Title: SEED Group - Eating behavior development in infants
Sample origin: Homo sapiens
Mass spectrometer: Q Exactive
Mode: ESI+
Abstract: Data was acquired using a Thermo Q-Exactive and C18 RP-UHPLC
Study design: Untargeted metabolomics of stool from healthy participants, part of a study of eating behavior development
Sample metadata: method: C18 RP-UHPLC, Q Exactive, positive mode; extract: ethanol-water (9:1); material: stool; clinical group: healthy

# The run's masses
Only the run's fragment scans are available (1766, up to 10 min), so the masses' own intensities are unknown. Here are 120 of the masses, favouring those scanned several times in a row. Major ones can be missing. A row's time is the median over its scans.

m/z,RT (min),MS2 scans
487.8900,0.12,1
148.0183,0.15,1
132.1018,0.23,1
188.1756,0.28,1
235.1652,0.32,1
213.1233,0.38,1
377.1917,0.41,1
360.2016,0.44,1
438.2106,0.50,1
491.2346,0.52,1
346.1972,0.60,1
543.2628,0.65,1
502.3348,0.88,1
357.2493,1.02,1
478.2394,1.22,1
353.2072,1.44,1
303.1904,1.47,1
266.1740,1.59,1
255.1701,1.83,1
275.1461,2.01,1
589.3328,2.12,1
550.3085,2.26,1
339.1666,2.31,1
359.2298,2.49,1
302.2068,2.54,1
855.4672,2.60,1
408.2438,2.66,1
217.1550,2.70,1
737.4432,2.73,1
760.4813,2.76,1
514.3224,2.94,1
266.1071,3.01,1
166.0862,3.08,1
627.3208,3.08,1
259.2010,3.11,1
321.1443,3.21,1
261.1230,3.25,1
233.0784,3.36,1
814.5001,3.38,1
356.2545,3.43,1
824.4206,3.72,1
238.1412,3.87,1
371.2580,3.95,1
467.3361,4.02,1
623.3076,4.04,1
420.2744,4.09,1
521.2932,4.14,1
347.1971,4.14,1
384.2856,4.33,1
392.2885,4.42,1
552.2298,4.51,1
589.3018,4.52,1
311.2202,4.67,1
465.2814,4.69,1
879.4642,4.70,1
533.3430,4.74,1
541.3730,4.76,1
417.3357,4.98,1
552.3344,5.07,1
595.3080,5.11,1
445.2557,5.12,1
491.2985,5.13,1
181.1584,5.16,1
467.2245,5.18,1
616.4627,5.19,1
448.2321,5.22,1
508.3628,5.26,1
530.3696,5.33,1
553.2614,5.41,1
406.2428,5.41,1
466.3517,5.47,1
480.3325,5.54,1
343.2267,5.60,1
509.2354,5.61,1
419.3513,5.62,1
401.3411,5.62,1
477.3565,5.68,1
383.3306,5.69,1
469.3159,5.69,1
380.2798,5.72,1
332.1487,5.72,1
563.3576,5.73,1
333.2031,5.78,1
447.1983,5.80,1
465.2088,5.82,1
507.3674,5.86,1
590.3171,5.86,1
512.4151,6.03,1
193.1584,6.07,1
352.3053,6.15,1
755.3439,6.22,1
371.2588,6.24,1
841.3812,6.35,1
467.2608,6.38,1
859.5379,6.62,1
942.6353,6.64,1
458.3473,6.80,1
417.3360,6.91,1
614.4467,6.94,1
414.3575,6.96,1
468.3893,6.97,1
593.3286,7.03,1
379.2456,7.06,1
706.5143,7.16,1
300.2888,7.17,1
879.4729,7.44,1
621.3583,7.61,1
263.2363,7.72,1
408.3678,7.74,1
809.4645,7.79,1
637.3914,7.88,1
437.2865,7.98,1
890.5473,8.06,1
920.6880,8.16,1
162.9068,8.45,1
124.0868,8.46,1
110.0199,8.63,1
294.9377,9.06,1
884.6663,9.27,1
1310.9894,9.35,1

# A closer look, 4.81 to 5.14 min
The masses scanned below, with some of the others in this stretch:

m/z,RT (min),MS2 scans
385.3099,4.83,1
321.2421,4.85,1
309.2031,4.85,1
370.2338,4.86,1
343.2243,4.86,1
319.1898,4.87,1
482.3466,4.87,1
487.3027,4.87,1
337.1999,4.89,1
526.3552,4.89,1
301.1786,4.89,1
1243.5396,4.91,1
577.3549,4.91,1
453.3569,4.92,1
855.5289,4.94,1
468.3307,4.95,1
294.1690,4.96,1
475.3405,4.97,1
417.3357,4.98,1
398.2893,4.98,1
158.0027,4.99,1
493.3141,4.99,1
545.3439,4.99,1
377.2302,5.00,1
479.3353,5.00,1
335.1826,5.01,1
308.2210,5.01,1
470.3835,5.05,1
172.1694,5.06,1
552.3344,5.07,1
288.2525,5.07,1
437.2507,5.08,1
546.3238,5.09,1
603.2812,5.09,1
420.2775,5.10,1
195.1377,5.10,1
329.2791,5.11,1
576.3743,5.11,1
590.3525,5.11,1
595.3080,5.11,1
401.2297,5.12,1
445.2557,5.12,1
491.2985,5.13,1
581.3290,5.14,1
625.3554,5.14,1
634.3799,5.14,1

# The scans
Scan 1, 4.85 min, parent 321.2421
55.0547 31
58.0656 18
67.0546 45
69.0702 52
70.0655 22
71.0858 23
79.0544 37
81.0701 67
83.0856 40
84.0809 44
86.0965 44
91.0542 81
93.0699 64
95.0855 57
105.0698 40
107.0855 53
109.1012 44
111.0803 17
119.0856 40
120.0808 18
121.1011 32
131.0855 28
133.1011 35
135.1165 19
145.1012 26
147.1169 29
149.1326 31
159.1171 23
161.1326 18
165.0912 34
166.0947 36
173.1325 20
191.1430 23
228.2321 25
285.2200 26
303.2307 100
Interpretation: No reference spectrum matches. No confident formula. Losses from the precursor: H2O to 303.2307. Small ions: 173.1325 C13H17+, 161.1326 C12H17+, 159.1171 C12H15+, 149.1326 C11H17+, 147.1169 C11H15+, 145.1012 C11H13+, 135.1165 C10H15+, 133.1011 C10H13+, 131.0855 C10H11+, 121.1011 C9H13+, 120.0808 C8H10N+, 119.0856 C9H11+, 109.1012 C8H13+, 107.0855 C8H11+, 105.0698 C8H9+, 95.0855 C7H11+, 93.0699 C7H9+, 91.0542 C7H7+, 86.0965 C5H12N+, 84.0809 C5H10N+, 83.0856 C6H11+, 81.0701 C6H9+, 79.0544 C6H7+, 71.0858 C5H11+, 70.0655 C4H8N+, 69.0702 C5H9+, 67.0546 C5H7+, 58.0656 C3H8N+, 55.0547 C4H7+.

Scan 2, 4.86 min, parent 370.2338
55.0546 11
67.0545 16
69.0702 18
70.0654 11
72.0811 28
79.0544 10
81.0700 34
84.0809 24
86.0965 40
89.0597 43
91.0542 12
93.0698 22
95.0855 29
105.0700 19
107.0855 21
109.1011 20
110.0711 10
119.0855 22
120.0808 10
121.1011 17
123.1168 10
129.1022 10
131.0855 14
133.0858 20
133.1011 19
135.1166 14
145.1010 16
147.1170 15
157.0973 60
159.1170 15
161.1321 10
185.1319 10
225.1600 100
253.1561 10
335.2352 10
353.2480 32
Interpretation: Best ion formula, uncertain: C18H32N3O5+. A better scan would help confirm this.
Peak formulas, by exact mass:
  253.1561 = C16H19N3+•
  225.1600 = C12H21N2O2+
  185.1319 = C14H17+
  161.1321 = C12H17+
  159.1170 = C12H15+
  157.0973 = C7H13N2O2+
  147.1170 = C11H15+
  145.1010 = C11H13+
  135.1166 = C10H15+
  133.1011 = C10H13+
  131.0855 = C10H11+
  129.1022 = C6H13N2O+
  123.1168 = C9H15+
  121.1011 = C9H13+
  120.0808 = C8H10N+
  119.0855 = C9H11+
  110.0711 = C5H8N3+
  109.1011 = C8H13+
  107.0855 = C8H11+
  105.0700 = C8H9+
  95.0855 = C7H11+
  93.0698 = C7H9+
  91.0542 = C7H7+
  86.0965 = C5H12N+
  84.0809 = C5H10N+
  81.0700 = C6H9+
  79.0544 = C6H7+
  72.0811 = C4H10N+
  70.0654 = C4H8N+
  69.0702 = C5H9+
  67.0545 = C5H7+
  55.0546 = C4H7+

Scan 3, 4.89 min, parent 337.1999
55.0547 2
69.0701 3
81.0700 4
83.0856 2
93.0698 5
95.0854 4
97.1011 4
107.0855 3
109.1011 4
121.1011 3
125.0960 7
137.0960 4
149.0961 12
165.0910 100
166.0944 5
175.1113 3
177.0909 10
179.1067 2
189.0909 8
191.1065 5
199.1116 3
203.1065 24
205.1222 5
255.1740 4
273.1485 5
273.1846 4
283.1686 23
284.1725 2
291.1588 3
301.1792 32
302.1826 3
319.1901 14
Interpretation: Composition C19H29O5+; not identified further.
Peak formulas, by exact mass:
  319.1901 = C19H27O4+ loss of H2O
  301.1792 = C19H25O3+ loss of 2 H2O
  283.1686 = C19H23O2+ loss of 3 H2O
  273.1846 = C18H25O2+ loss of CH2O2 + H2O
  273.1485 = C17H21O3+
  255.1740 = C18H23O+
  205.1222 = C13H17O2+
  203.1065 = C13H15O2+
  191.1065 = C12H15O2+
  189.0909 = C12H13O2+
  177.0909 = C11H13O2+
  165.0910 = C10H13O2+
  149.0961 = C10H13O+
  125.0960 = C8H13O+
  97.1011 = C7H13+
  93.0698 = C7H9+
  81.0700 = C6H9+

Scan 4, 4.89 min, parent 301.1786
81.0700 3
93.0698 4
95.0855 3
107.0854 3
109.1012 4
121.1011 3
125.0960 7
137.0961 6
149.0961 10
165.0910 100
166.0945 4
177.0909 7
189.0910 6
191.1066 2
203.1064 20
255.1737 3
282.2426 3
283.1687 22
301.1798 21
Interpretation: Composition C19H25O3+; not identified further.
Peak formulas, by exact mass:
  301.1798 = C19H25O3+ (precursor)
  283.1687 = C19H23O2+ loss of H2O
  203.1064 = C13H15O2+ loss of C6H10O
  189.0910 = C12H13O2+
  177.0909 = C11H13O2+
  165.0910 = C10H13O2+
  149.0961 = C10H13O+
  137.0961 = C9H13O+
  125.0960 = C8H13O+
  93.0698 = C7H9+

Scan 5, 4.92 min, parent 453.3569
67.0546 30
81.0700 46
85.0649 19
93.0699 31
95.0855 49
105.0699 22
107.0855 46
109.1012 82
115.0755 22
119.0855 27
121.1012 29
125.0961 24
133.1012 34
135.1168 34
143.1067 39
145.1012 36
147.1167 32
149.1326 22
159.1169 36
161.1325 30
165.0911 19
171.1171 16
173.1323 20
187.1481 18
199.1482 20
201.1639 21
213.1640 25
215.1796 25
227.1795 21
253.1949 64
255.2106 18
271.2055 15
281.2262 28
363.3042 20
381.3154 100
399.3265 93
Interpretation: C27H48O5, [M+H]+: CC(CO)C(O)CCC(C)C1CCC2C3C(O)CC4CC(O)CCC4(C)C3CC(O)C12C or an isomer (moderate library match). Ambiguous: 5beta-Bufol (CC(CCCC(C)(O)CO)C1CCC2C3C(O)CC4CC(O)CCC4(C)C3CC(O)C12C) fits too.
Peak formulas, by exact mass:
  399.3265 = C27H43O2+ loss of 3 H2O
  381.3154 = C27H41O+
  363.3042 = C27H39+
  227.1795 = C17H23+
  215.1796 = C16H23+
  213.1640 = C16H21+
  201.1639 = C15H21+
  199.1482 = C15H19+
  187.1481 = C14H19+
  173.1323 = C13H17+
  171.1171 = C13H15+
  161.1325 = C12H17+
  159.1169 = C12H15+
  149.1326 = C11H17+
  147.1167 = C11H15+
  145.1012 = C11H13+
  143.1067 = C8H15O2+
  135.1168 = C10H15+
  133.1012 = C10H13+
  121.1012 = C9H13+
  119.0855 = C9H11+
  109.1012 = C8H13+
  107.0855 = C8H11+

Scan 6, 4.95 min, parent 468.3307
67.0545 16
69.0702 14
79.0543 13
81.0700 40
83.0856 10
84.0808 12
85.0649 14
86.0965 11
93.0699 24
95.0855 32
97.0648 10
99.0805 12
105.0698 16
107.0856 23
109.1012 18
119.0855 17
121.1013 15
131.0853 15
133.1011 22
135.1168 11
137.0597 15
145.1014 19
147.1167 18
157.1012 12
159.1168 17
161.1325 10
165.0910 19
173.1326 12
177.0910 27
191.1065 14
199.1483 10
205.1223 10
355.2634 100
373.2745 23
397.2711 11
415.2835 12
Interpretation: Likely formula C26H42O6 ([M+NH4]+, ion C26H46NO6+).
Peak formulas, by exact mass:
  415.2835 = C26H39O4+ loss of 2 H2O + NH3
  373.2745 = C24H37O3+
  355.2634 = C24H35O2+
  205.1223 = C13H17O2+
  199.1483 = C15H19+
  191.1065 = C12H15O2+
  177.0910 = C11H13O2+
  173.1326 = C13H17+
  165.0910 = C10H13O2+
  161.1325 = C12H17+
  159.1168 = C12H15+
  157.1012 = C12H13+
  147.1167 = C11H15+
  145.1014 = C11H13+
  137.0597 = C8H9O2+
  135.1168 = C10H15+
  133.1011 = C10H13+
  131.0853 = C10H11+
  121.1013 = C9H13+
  119.0855 = C9H11+
  109.1012 = C8H13+
  107.0856 = C8H11+
  105.0698 = C8H9+
  99.0805 = C6H11O+
  97.0648 = C6H9O+
  95.0855 = C7H11+
  93.0699 = C7H9+
  85.0649 = C5H9O+
  83.0856 = C6H11+
  81.0700 = C6H9+
  79.0543 = C6H7+
  69.0702 = C5H9+
  67.0545 = C5H7+

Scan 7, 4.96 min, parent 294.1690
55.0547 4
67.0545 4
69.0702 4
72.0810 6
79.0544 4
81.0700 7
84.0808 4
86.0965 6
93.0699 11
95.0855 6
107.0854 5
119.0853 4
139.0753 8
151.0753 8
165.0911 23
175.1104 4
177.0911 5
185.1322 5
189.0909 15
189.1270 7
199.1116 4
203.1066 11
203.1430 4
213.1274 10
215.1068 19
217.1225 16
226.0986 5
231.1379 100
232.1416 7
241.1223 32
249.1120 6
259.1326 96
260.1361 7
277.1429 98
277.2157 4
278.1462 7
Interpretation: Composition C16H24NO4+; not identified further.
Peak formulas, by exact mass:
  277.1429 = C16H21O4+ loss of NH3
  259.1326 = C16H19O3+ loss of H2O + NH3
  249.1120 = C14H17O4+ loss of C2H7N
  241.1223 = C16H17O2+ loss of 2 H2O + NH3
  231.1379 = C15H19O2+ loss of CH5NO2
  217.1225 = C14H17O2+ loss of C2H7NO2
  215.1068 = C14H15O2+
  213.1274 = C15H17O+
  203.1430 = C14H19O+ loss of C2H5NO3
  203.1066 = C13H15O2+ loss of C3H9NO2
  189.1270 = C13H17O+
  189.0909 = C12H13O2+
  185.1322 = C14H17+
  177.0911 = C11H13O2+
  165.0911 = C10H13O2+
  151.0753 = C9H11O2+
  139.0753 = C8H11O2+
  107.0854 = C8H11+
  95.0855 = C7H11+
  93.0699 = C7H9+
  81.0700 = C6H9+
  69.0702 = C5H9+
  67.0545 = C5H7+
  55.0547 = C4H7+

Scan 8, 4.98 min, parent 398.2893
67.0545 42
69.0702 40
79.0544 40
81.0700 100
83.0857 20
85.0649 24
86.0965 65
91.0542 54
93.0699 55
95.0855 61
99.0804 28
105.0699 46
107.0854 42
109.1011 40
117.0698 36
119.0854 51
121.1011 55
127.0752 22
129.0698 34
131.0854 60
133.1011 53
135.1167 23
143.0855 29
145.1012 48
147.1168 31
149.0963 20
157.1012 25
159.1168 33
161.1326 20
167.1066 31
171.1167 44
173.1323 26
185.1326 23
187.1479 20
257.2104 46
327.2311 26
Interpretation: Composition C22H40NO5+; not identified further.
Peak formulas, by exact mass:
  327.2311 = C22H31O2+
  257.2104 = C15H29O3+
  187.1479 = C14H19+
  185.1326 = C14H17+
  173.1323 = C13H17+
  171.1167 = C13H15+
  167.1066 = C10H15O2+
  161.1326 = C12H17+
  159.1168 = C12H15+
  157.1012 = C12H13+
  149.0963 = C10H13O+
  147.1168 = C11H15+
  145.1012 = C11H13+
  143.0855 = C11H11+
  135.1167 = C10H15+
  133.1011 = C10H13+
  131.0854 = C10H11+
  129.0698 = C10H9+
  127.0752 = C7H11O2+
  121.1011 = C9H13+
  119.0854 = C9H11+
  117.0698 = C9H9+
  109.1011 = C8H13+
  107.0854 = C8H11+
  105.0699 = C8H9+
  99.0804 = C6H11O+
  95.0855 = C7H11+
  93.0699 = C7H9+
  91.0542 = C7H7+
  85.0649 = C5H9O+
  83.0857 = C6H11+
  81.0700 = C6H9+
  79.0544 = C6H7+
  69.0702 = C5H9+
  67.0545 = C5H7+

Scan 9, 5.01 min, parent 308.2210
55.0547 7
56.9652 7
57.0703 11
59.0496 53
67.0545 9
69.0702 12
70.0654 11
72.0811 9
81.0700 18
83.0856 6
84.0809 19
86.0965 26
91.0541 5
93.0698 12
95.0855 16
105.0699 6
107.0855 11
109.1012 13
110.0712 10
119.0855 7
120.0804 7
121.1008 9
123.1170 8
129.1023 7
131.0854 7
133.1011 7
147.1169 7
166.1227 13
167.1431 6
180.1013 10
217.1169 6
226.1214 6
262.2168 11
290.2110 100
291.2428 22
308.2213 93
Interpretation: Composition C18H30NO3+; not identified further.
Peak formulas, by exact mass:
  308.2213 = C18H30NO3+ (precursor)
  290.2110 = C18H28NO2+ loss of H2O
  262.2168 = C17H28NO+ loss of CH2O2
  180.1013 = C10H14NO2+
  167.1431 = C11H19O+
  166.1227 = C10H16NO+
  147.1169 = C11H15+
  133.1011 = C10H13+
  131.0854 = C10H11+
  123.1170 = C9H15+
  121.1008 = C9H13+
  120.0804 = C8H10N+
  119.0855 = C9H11+
  109.1012 = C8H13+
  107.0855 = C8H11+
  105.0699 = C8H9+
  95.0855 = C7H11+
  93.0698 = C7H9+
  91.0541 = C7H7+
  86.0965 = C5H12N+
  84.0809 = C5H10N+
  83.0856 = C6H11+
  81.0700 = C6H9+
  72.0811 = C4H10N+
  70.0654 = C4H8N+
  69.0702 = C5H9+
  67.0545 = C5H7+
  59.0496 = C3H7O+
  57.0703 = C4H9+
  55.0547 = C4H7+

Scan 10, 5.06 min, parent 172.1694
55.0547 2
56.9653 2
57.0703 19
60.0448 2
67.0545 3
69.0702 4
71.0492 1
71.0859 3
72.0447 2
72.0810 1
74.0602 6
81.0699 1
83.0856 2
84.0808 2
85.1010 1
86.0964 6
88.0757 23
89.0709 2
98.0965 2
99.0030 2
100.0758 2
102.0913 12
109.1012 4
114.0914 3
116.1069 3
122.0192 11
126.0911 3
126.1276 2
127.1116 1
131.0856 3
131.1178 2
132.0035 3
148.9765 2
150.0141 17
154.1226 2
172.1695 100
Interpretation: Likely formula C10H21NO ([M+H]+, ion C10H22NO+).
Peak formulas, by exact mass:
  172.1695 = C10H22NO+ (precursor)
  127.1116 = C8H15O+ loss of C2H7N
  126.1276 = C8H16N+ loss of C2H6O
  116.1069 = C6H14NO+ loss of C4H8
  114.0914 = C6H12NO+ loss of C4H10
  109.1012 = C8H13+
  102.0913 = C5H12NO+ loss of C5H10
  100.0758 = C5H10NO+ loss of C5H12
  98.0965 = C6H12N+ loss of C4H10O
  88.0757 = C4H10NO+ loss of C6H12
  86.0964 = C5H12N+ loss of C5H10O
  85.1010 = C6H13+ loss of C4H9NO
  84.0808 = C5H10N+ loss of C5H12O
  83.0856 = C6H11+ loss of C4H11NO
  81.0699 = C6H9+
  74.0602 = C3H8NO+ loss of C7H14
  72.0810 = C4H10N+
  72.0447 = C3H6NO+
  71.0859 = C5H11+
  71.0492 = C4H7O+
  69.0702 = C5H9+
  67.0545 = C5H7+
  60.0448 = C2H6NO+
  57.0703 = C4H9+
  55.0547 = C4H7+

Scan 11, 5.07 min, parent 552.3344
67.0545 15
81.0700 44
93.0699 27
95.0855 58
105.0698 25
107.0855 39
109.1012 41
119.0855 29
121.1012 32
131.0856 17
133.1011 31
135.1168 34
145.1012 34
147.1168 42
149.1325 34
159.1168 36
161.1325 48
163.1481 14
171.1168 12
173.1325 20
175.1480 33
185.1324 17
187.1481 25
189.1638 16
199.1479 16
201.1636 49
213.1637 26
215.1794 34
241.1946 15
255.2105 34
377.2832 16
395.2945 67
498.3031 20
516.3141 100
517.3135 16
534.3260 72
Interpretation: Composition C30H50NO6S+; not identified further.
Peak formulas, by exact mass:
  534.3260 = C30H48NO5S+ loss of H2O
  516.3141 = C30H46NO4S+ loss of 2 H2O
  498.3031 = C30H44NO3S+ loss of 3 H2O
  395.2945 = C27H39O2+
  377.2832 = C27H37O+
  255.2105 = C19H27+
  241.1946 = C18H25+
  215.1794 = C16H23+
  213.1637 = C16H21+
  201.1636 = C15H21+
  199.1479 = C15H19+
  189.1638 = C14H21+
  187.1481 = C14H19+
  185.1324 = C14H17+
  175.1480 = C13H19+
  173.1325 = C13H17+
  171.1168 = C13H15+
  163.1481 = C12H19+
  161.1325 = C12H17+
  159.1168 = C12H15+
  149.1325 = C11H17+
  147.1168 = C11H15+
  145.1012 = C11H13+
  135.1168 = C10H15+
  133.1011 = C10H13+
  131.0856 = C10H11+
  121.1012 = C9H13+
  119.0855 = C9H11+
  109.1012 = C8H13+
  107.0855 = C8H11+
  105.0698 = C8H9+
  95.0855 = C7H11+
  93.0699 = C7H9+
  81.0700 = C6H9+
  67.0545 = C5H7+

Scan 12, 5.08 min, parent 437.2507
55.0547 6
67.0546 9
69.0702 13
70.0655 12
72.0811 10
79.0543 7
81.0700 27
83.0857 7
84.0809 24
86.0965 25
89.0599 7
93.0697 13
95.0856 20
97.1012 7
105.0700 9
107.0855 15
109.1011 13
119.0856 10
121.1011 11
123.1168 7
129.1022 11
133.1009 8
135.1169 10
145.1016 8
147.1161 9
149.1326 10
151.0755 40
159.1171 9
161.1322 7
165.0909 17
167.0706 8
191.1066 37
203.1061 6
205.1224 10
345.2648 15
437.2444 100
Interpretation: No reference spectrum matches. No confident formula. Small ions: 161.1322 C12H17+, 159.1171 C12H15+, 149.1326 C11H17+, 147.1161 C11H15+, 145.1016 C11H13+, 135.1169 C10H15+, 133.1009 C10H13+, 129.1022 C6H13N2O+, 123.1168 C9H15+, 121.1011 C9H13+, 119.0856 C9H11+, 109.1011 C8H13+, 107.0855 C8H11+, 105.0700 C8H9+, 97.1012 C7H13+, 95.0856 C7H11+, 93.0697 C7H9+, 89.0599 C4H9O2+, 86.0965 C5H12N+, 84.0809 C5H10N+, 83.0857 C6H11+, 81.0700 C6H9+, 79.0543 C6H7+, 72.0811 C4H10N+, 70.0655 C4H8N+, 69.0702 C5H9+, 67.0546 C5H7+, 55.0547 C4H7+.

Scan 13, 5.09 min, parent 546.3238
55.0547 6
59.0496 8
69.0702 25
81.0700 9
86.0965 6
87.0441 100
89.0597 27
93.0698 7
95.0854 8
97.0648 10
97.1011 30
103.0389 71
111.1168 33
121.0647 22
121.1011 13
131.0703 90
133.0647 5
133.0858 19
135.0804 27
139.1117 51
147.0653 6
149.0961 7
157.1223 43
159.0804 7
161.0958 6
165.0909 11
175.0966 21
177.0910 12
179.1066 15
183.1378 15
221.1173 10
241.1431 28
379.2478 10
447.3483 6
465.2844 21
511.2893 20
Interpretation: Likely formula C27H44O10 ([M+NH4]+, ion C27H48NO10+).
Peak formulas, by exact mass:
  511.2893 = C27H43O9+ loss of H2O + NH3
  465.2844 = C26H41O7+
  379.2478 = C22H35O5+
  241.1431 = C13H21O4+
  221.1173 = C13H17O3+
  183.1378 = C11H19O2+
  179.1066 = C11H15O2+
  177.0910 = C11H13O2+
  175.0966 = C8H15O4+
  165.0909 = C10H13O2+
  161.0958 = C11H13O+
  159.0804 = C11H11O+
  157.1223 = C9H17O2+
  149.0961 = C10H13O+
  147.0653 = C6H11O4+
  139.1117 = C9H15O+
  135.0804 = C9H11O+
  133.0858 = C6H13O3+
  133.0647 = C9H9O+
  131.0703 = C6H11O3+
  121.1011 = C9H13+
  121.0647 = C8H9O+
  111.1168 = C8H15+
  103.0389 = C4H7O3+
  97.1011 = C7H13+
  97.0648 = C6H9O+
  95.0854 = C7H11+
  93.0698 = C7H9+
  89.0597 = C4H9O2+
  87.0441 = C4H7O2+
  81.0700 = C6H9+
  69.0702 = C5H9+
  59.0496 = C3H7O+
  55.0547 = C4H7+

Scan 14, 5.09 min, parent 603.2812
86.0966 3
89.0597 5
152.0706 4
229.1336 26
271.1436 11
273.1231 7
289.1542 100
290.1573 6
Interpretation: Best ion formula, uncertain: C33H39N4O7+.
Peak formulas, by exact mass:
  289.1542 = C16H21N2O3+
  273.1231 = C15H17N2O3+
  271.1436 = C16H19N2O2+
  229.1336 = C14H17N2O+

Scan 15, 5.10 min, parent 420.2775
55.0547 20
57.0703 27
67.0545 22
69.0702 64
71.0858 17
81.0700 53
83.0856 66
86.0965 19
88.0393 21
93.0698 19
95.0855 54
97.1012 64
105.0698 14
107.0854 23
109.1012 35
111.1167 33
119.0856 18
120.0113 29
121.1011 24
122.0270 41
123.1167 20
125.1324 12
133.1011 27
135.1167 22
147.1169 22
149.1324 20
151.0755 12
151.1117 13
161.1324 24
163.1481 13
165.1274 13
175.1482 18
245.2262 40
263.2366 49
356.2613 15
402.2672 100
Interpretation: Likely formula C21H41NO5S ([M+H]+, ion C21H42NO5S+).
Peak formulas, by exact mass:
  402.2672 = C21H40NO4S+ loss of H2O
  356.2613 = C20H38NO2S+ loss of CH2O2 + H2O
  263.2366 = C18H31O+
  245.2262 = C18H29+
  175.1482 = C13H19+
  165.1274 = C11H17O+
  163.1481 = C12H19+
  161.1324 = C12H17+
  151.1117 = C10H15O+
  151.0755 = C9H11O2+
  149.1324 = C11H17+
  147.1169 = C11H15+
  135.1167 = C10H15+
  133.1011 = C10H13+
  125.1324 = C9H17+
  123.1167 = C9H15+
  122.0270 = C3H8NO2S+
  121.1011 = C9H13+
  120.0113 = C3H6NO2S+
  119.0856 = C9H11+
  111.1167 = C8H15+
  109.1012 = C8H13+
  107.0854 = C8H11+
  105.0698 = C8H9+
  97.1012 = C7H13+
  95.0855 = C7H11+
  93.0698 = C7H9+
  88.0393 = C3H6NO2+
  86.0965 = C5H12N+
  83.0856 = C6H11+
  81.0700 = C6H9+
  71.0858 = C5H11+
  69.0702 = C5H9+
  67.0545 = C5H7+
  57.0703 = C4H9+
  55.0547 = C4H7+

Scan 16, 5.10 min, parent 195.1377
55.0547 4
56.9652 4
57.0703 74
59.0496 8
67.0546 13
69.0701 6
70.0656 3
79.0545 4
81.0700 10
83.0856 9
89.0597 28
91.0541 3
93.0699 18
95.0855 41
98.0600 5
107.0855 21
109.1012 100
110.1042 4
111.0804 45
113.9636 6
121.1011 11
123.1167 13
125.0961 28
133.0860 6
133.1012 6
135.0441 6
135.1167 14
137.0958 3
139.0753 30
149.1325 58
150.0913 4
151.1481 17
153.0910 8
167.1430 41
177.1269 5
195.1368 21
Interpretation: Composition C12H19O2+; not identified further.
Peak formulas, by exact mass:
  195.1368 = C12H19O2+ (precursor)
  177.1269 = C12H17O+ loss of H2O
  167.1430 = C11H19O+ loss of CO
  153.0910 = C9H13O2+ loss of C3H6
  151.1481 = C11H19+ loss of CO2
  149.1325 = C11H17+ loss of CH2O2
  139.0753 = C8H11O2+ loss of C4H8
  135.1167 = C10H15+ loss of C2H4O2
  133.1012 = C10H13+ loss of C2H6O2
  125.0961 = C8H13O+ loss of C4H6O
  123.1167 = C9H15+ loss of C3H4O2
  121.1011 = C9H13+ loss of C3H6O2
  111.0804 = C7H11O+ loss of C5H8O
  109.1012 = C8H13+ loss of C4H6O2
  107.0855 = C8H11+ loss of C4H8O2
  95.0855 = C7H11+
  93.0699 = C7H9+
  83.0856 = C6H11+
  81.0700 = C6H9+
  79.0545 = C6H7+
  69.0701 = C5H9+
  67.0546 = C5H7+
  59.0496 = C3H7O+
  57.0703 = C4H9+
  55.0547 = C4H7+

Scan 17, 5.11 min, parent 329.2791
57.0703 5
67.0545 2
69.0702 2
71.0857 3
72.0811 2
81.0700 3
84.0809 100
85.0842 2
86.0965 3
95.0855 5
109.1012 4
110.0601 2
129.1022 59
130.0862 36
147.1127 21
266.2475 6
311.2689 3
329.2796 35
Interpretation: Likely formula C18H36N2O3 ([M+H]+, ion C18H37N2O3+). Class: Carboxylic acids and derivatives.
Peak formulas, by exact mass:
  329.2796 = C18H37N2O3+ (precursor)
  266.2475 = C17H32NO+ loss of CH5NO2
  147.1127 = C6H15N2O2+
  130.0862 = C6H12NO2+
  129.1022 = C6H13N2O+
  95.0855 = C7H11+
  84.0809 = C5H10N+
  57.0703 = C4H9+
Chance of each structure for C18H36N2O3 [M+H]+:
  Lys-C12:0, CCCCCCCCCCCC(=O)NC(CCCCN)C(=O)O 0.28
  Lauroyl Lysine, CCCCCCCCCCCC(=O)NCCCCC(N)C(=O)O 0.05
  none of these 0.67

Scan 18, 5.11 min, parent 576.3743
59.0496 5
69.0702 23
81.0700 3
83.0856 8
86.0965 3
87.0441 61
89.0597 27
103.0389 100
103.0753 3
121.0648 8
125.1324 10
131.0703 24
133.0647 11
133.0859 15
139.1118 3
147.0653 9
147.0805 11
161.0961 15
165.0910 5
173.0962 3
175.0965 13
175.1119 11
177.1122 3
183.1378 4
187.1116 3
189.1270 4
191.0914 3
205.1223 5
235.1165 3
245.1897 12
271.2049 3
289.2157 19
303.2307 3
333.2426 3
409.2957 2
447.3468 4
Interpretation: Likely formula C29H50O10 ([M+NH4]+, ion C29H54NO10+).
Peak formulas, by exact mass:
  447.3468 = C28H47O4+
  289.2157 = C19H29O2+
  245.1897 = C17H25O+
  205.1223 = C13H17O2+
  183.1378 = C11H19O2+
  175.1119 = C12H15O+
  175.0965 = C8H15O4+
  165.0910 = C10H13O2+
  161.0961 = C11H13O+
  147.0805 = C10H11O+
  147.0653 = C6H11O4+
  133.0859 = C6H13O3+
  133.0647 = C9H9O+
  131.0703 = C6H11O3+
  125.1324 = C9H17+
  121.0648 = C8H9O+
  103.0389 = C4H7O3+
  89.0597 = C4H9O2+
  87.0441 = C4H7O2+
  83.0856 = C6H11+
  69.0702 = C5H9+
  59.0496 = C3H7O+

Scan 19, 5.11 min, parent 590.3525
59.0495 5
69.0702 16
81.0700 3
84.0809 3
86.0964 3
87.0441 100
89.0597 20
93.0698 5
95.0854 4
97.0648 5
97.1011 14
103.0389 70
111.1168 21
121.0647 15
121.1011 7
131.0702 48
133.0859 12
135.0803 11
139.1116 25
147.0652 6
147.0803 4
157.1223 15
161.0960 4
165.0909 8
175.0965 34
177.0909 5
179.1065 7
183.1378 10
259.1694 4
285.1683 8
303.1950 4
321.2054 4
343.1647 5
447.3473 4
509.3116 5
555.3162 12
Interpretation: Likely formula C29H48O11 ([M+NH4]+, ion C29H52NO11+).
Peak formulas, by exact mass:
  555.3162 = C29H47O10+ loss of H2O + NH3
  509.3116 = C28H45O8+
  447.3473 = C28H47O4+
  285.1683 = C15H25O5+
  183.1378 = C11H19O2+
  179.1065 = C11H15O2+
  177.0909 = C11H13O2+
  175.0965 = C8H15O4+
  165.0909 = C10H13O2+
  157.1223 = C9H17O2+
  147.0652 = C6H11O4+
  139.1116 = C9H15O+
  135.0803 = C9H11O+
  133.0859 = C6H13O3+
  131.0702 = C6H11O3+
  121.1011 = C9H13+
  121.0647 = C8H9O+
  111.1168 = C8H15+
  103.0389 = C4H7O3+
  97.1011 = C7H13+
  97.0648 = C6H9O+
  93.0698 = C7H9+
  89.0597 = C4H9O2+
  87.0441 = C4H7O2+
  69.0702 = C5H9+
  59.0495 = C3H7O+

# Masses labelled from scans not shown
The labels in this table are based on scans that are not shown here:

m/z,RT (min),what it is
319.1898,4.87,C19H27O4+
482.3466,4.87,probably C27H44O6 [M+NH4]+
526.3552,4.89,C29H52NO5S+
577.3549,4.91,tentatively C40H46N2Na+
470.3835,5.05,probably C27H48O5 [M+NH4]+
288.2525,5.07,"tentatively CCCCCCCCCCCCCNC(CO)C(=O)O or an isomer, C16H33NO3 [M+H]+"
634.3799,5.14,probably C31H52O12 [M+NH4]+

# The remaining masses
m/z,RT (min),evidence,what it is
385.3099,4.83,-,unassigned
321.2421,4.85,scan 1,unassigned
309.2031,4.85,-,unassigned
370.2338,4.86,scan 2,tentatively C18H32N3O5+
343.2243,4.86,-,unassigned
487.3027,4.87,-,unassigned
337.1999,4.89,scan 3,C19H29O5+
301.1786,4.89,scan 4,C19H25O3+
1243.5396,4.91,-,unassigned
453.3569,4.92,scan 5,"tentatively CC(CO)C(O)CCC(C)C1CCC2C3C(O)CC4CC(O)CCC4(C)C3CC(O)C12C or an isomer, C27H48O5 [M+H]+"
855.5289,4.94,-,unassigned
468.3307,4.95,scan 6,probably C26H42O6 [M+NH4]+
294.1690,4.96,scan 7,C16H24NO4+
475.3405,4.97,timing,probably [M+Na]+ of the molecule that gives 453.3569 (C27H48O5)
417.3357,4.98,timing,probably [M+H-2H2O]+ of the molecule that gives 470.3835 (C27H48O5)
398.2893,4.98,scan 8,C22H40NO5+
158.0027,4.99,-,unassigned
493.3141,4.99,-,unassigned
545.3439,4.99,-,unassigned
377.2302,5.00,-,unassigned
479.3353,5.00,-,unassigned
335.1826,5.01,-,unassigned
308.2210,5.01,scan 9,C18H30NO3+
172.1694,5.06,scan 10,probably C10H21NO [M+H]+
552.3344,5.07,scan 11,C30H50NO6S+
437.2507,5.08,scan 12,unassigned
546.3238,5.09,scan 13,probably C27H44O10 [M+NH4]+
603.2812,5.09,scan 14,tentatively C33H39N4O7+
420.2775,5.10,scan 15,probably C21H41NO5S [M+H]+
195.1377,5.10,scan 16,C12H19O2+
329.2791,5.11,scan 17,probably C18H36N2O3 [M+H]+
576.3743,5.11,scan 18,probably C29H50O10 [M+NH4]+
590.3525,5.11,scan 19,probably C29H48O11 [M+NH4]+
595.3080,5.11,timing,probably [M+Na]+ of the molecule that gives 590.3525 (C29H48O11)
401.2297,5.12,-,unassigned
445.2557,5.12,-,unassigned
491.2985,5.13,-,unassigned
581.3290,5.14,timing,probably [M+Na]+ of the molecule that gives 576.3743 (C29H50O10)
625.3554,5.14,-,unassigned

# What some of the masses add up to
- At 4.92 min, 2 masses probably come from one molecule, tentatively CC(CO)C(O)CCC(C)C1CCC2C3C(O)CC4CC(O)CCC4(C)C3CC(O)C12C or an isomer (C27H48O5): 453.3569 [M+H]+ and 475.3405 [M+Na]+.
- At 5.05 min, 2 masses probably come from one molecule, C27H48O5: 470.3835 [M+NH4]+ and 417.3357 [M+H-2H2O]+.
- At 5.11 min, 2 masses probably come from one molecule, C29H50O10: 576.3743 [M+NH4]+ and 581.3290 [M+Na]+.
- At 5.11 min, 2 masses probably come from one molecule, C29H48O11: 590.3525 [M+NH4]+ and 595.3080 [M+Na]+.